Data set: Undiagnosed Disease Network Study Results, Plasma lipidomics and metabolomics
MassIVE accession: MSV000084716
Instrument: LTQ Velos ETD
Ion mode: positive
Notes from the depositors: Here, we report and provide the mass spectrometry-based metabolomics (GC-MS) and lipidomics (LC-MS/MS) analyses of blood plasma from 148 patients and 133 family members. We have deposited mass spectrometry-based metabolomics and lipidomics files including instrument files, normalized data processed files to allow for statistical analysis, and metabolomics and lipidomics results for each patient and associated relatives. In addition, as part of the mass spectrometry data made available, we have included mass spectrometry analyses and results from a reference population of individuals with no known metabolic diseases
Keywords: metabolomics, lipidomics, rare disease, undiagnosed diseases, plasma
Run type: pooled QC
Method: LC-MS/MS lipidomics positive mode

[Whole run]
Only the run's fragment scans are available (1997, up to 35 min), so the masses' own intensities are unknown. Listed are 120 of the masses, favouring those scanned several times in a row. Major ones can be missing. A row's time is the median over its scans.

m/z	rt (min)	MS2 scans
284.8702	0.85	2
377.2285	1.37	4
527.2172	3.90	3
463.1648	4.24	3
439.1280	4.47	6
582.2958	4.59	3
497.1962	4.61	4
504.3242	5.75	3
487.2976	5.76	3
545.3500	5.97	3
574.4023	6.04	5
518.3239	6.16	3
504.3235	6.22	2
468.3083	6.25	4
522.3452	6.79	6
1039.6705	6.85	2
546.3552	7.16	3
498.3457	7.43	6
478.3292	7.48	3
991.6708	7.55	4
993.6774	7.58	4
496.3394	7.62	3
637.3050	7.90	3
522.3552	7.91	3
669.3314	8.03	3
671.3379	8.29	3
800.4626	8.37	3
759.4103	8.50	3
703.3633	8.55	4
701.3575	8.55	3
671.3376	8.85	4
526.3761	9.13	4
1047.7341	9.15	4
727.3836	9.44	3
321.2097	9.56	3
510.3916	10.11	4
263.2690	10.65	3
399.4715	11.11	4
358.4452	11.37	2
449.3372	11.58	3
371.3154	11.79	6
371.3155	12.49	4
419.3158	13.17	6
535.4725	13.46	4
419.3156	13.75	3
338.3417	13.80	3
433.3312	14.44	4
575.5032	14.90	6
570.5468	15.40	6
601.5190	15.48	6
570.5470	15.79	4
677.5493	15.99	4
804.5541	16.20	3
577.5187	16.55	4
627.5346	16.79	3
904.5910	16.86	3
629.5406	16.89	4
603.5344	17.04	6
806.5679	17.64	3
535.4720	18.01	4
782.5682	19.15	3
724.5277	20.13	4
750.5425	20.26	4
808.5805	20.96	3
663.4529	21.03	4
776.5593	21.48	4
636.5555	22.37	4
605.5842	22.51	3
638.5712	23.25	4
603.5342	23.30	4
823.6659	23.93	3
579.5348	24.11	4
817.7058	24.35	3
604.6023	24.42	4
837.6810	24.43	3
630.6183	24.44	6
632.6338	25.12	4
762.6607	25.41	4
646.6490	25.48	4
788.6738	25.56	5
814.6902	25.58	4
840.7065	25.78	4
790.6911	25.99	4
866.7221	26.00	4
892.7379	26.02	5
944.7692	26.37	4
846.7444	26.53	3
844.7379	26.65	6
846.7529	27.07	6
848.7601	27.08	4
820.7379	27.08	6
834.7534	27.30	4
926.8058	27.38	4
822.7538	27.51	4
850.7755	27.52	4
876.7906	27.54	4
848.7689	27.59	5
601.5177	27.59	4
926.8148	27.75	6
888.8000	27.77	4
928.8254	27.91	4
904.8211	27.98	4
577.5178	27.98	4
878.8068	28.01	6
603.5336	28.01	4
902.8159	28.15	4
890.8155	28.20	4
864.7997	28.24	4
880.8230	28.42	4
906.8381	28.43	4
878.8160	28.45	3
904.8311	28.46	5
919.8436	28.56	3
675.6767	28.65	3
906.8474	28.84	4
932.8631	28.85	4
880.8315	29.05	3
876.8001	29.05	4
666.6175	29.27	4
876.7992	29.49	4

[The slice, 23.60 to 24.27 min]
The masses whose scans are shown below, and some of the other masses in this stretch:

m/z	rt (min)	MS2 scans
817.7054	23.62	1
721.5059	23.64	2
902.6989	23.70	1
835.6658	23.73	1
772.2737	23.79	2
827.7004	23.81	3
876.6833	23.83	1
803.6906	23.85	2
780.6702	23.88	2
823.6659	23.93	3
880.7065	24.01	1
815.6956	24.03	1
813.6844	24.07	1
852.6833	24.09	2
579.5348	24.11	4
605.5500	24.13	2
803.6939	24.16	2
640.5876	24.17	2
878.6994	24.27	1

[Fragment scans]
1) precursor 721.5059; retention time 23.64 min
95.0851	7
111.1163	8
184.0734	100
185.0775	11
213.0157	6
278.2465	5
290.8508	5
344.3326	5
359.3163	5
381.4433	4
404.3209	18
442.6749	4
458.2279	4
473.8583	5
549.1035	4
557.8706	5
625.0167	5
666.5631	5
Small ions: 111.1163 C8H15+, 95.0851 C7H11+.

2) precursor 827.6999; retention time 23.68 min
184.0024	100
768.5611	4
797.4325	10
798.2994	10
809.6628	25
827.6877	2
Ion formula probably C48H96N2O6P+. This scan alone may not settle the call.

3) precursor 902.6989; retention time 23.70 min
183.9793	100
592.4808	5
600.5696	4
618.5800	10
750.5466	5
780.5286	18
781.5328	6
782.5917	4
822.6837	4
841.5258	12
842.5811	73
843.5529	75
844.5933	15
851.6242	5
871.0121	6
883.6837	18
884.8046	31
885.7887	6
Ion formula probably C54H97NO7P+. This scan alone may not settle the call.

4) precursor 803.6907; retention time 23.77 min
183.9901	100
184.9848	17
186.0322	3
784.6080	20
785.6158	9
Ion formula probably C46H94N2O6P+. What was isolated is the M+2 isotope of that ion.

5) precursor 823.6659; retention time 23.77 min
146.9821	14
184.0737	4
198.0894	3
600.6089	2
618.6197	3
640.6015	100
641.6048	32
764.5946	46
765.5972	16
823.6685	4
C46H93N2NaO6P+; most likely C46H93N2O6P as [M+Na]+. No structure assigned. Confidence 0.98.
Peaks:
  146.9821: C2H5NaO4P+
  764.5946: C43H84NNaO6P+ (loss of C3H9N)
  823.6685: precursor

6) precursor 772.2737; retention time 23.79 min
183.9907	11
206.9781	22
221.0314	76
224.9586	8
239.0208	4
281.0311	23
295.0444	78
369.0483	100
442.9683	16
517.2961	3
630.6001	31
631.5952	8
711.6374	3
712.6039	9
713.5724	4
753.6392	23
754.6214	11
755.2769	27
Reads as siloxane background ion. This scan alone may not settle the call. Confidence 0.93.

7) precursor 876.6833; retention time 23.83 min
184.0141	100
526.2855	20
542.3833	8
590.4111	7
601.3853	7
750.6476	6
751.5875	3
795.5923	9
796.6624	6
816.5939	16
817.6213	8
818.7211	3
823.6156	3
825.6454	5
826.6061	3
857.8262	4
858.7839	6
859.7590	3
Ion formula probably C52H95NO7P+. This scan alone may not settle the call. Confidence 0.79.

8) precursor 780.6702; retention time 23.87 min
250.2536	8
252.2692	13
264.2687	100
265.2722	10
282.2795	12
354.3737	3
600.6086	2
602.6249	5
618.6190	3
C47H90NO7+; most likely C47H91NO8 as [M+H-H2O]+. No structure assigned. Confidence 0.99.
Peaks:
  250.2536: C17H32N+
  252.2692: C17H34N+
  264.2687: C18H34N+
  282.2795: C18H36NO+
  602.6249: C41H80NO+

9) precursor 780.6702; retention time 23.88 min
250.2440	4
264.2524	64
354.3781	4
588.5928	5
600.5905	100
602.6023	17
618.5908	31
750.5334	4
C47H90NO7+; most likely C47H91NO8 as [M+H-H2O]+. No structure assigned. This scan alone may not settle the call. Confidence 0.92.
Peaks:
  600.5905: C37H78NO4+

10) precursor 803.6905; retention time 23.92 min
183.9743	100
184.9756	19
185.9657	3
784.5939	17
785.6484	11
Ion formula probably C46H94N2O6P+. What was isolated is the M+2 isotope of that ion.

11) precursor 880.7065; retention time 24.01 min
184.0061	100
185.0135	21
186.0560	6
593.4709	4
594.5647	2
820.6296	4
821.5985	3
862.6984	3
Ion formula probably C52H97NO7P+. What was isolated is the M+2 isotope of that ion.

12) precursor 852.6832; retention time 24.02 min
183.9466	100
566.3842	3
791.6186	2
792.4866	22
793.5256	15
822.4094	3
Ion formula probably C50H95NO7P+. This scan alone may not settle the call. Much of the strong signal is not assigned to this ion.

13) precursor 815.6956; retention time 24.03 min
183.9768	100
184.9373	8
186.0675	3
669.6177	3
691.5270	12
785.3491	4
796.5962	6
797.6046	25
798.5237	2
Ion formula probably C47H96N2O6P+. This scan alone may not settle the call.

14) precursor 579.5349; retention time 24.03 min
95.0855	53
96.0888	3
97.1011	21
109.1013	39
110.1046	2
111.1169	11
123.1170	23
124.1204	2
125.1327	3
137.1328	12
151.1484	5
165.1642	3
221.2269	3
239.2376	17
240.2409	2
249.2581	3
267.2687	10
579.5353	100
Ion formula probably C37H71O4+.
Peaks:
  95.0855: C7H11+
  97.1011: C7H13+
  109.1013: C8H13+
  111.1169: C8H15+
  123.1170: C9H15+
  125.1327: C9H17+
  137.1328: C10H17+
  151.1484: C11H19+
  165.1642: C12H21+
  221.2269: C16H29+
  239.2376: C16H31O+
  249.2581: C18H33+
  267.2687: C18H35O+
  579.5353: precursor

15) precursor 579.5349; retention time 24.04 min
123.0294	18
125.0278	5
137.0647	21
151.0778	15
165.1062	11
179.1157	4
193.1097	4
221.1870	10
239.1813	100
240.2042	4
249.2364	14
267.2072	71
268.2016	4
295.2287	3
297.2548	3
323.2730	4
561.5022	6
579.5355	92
Ion formula C37H71O4+; adduct and structure open. This scan alone may not settle the call.

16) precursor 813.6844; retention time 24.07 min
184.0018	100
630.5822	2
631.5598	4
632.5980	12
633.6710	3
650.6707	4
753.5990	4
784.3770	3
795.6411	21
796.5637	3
Ion formula probably C47H94N2O6P+. This scan alone may not settle the call.

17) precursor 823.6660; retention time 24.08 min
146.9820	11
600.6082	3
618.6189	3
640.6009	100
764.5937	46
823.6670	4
C46H93N2NaO6P+; most likely C46H93N2O6P as [M+Na]+. No structure assigned. Confidence 0.92.
Peaks:
  146.9820: C2H5NaO4P+
  764.5937: C43H84NNaO6P+ (loss of C3H9N)
  823.6670: precursor

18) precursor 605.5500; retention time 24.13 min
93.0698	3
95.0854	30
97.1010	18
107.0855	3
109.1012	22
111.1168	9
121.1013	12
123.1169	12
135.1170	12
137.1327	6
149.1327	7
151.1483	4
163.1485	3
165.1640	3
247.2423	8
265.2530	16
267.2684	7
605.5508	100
Ion formula C39H73O4+; adduct and structure open. Confidence 1.00.
Peaks:
  93.0698: C7H9+
  95.0854: C7H11+
  97.1010: C7H13+
  107.0855: C8H11+
  109.1012: C8H13+
  111.1168: C8H15+
  121.1013: C9H13+
  123.1169: C9H15+
  135.1170: C10H15+
  137.1327: C10H17+
  149.1327: C11H17+
  151.1483: C11H19+
  163.1485: C12H19+
  165.1640: C12H21+
  247.2423: C18H31+
  265.2530: C18H33O+
  267.2684: C18H35O+
  605.5508: precursor

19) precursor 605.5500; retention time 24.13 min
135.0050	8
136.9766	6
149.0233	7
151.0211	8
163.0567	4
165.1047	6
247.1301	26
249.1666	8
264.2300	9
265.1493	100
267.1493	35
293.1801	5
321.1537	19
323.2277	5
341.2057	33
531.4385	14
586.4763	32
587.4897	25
Ion formula C39H73O4+; adduct and structure open. This scan alone may not settle the call. Much of the strong signal is not assigned to this ion.

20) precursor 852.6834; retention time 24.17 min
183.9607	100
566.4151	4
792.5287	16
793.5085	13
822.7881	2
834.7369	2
Ion formula C50H95NO7P+; adduct and structure open. This scan alone may not settle the call. Much of the strong signal is not assigned to this ion.

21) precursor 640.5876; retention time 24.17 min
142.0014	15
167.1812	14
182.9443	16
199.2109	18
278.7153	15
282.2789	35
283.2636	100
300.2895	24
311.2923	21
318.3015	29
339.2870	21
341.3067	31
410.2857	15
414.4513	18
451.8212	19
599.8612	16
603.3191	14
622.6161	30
Ion formula probably C39H78NO5+.

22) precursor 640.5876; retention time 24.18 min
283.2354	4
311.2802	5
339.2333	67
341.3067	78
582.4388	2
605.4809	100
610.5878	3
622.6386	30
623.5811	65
Ion formula C39H78NO5+; adduct and structure open.

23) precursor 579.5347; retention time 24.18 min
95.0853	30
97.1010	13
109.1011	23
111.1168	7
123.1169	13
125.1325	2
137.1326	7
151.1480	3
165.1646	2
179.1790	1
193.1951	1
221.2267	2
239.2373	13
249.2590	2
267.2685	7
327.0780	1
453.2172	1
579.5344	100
Ion formula C37H71O4+; adduct and structure open. Confidence 1.00.
Peaks:
  95.0853: C7H11+
  97.1010: C7H13+
  109.1011: C8H13+
  111.1168: C8H15+
  123.1169: C9H15+
  125.1325: C9H17+
  137.1326: C10H17+
  151.1480: C11H19+
  165.1646: C12H21+
  221.2267: C16H29+
  239.2373: C16H31O+
  267.2685: C18H35O+
  579.5344: precursor

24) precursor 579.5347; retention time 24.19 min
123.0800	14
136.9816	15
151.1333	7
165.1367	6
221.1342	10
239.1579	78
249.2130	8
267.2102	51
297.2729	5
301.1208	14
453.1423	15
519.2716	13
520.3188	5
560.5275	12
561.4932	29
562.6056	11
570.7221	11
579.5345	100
Ion formula C37H71O4+; adduct and structure open. This scan alone may not settle the call.

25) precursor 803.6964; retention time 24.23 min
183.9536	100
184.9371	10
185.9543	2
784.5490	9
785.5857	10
Ion formula probably C46H96N2O6P+. This scan alone may not settle the call. Much of the strong signal is not assigned to this ion.

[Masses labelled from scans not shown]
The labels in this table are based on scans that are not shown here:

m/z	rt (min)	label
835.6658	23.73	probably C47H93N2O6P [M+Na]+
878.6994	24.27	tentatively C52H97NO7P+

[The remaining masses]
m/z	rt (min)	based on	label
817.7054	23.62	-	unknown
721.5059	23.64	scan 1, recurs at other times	unknown (perhaps background, or a peak's tail)
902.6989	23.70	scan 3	tentatively C54H97NO7P+
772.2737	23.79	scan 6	probably a siloxane background ion
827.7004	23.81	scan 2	tentatively C48H96N2O6P+
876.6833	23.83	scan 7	tentatively C52H95NO7P+
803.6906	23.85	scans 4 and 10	perhaps an isotope peak of C46H94N2O6P+
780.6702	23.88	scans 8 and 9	probably C47H91NO8 [M+H-H2O]+
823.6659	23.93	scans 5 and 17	probably C46H93N2O6P [M+Na]+
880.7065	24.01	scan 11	perhaps an isotope peak of C52H97NO7P+
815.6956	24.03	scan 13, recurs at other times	tentatively C47H96N2O6P+ (perhaps background, or a peak's tail)
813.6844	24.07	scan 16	tentatively C47H94N2O6P+
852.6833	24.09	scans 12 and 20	tentatively C50H95NO7P+ (the spectrum may be mixed)
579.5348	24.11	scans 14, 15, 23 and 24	tentatively C37H71O4+
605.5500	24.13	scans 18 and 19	C39H73O4+
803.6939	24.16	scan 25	tentatively C46H96N2O6P+ (the spectrum may be mixed)
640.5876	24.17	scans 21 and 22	tentatively C39H78NO5+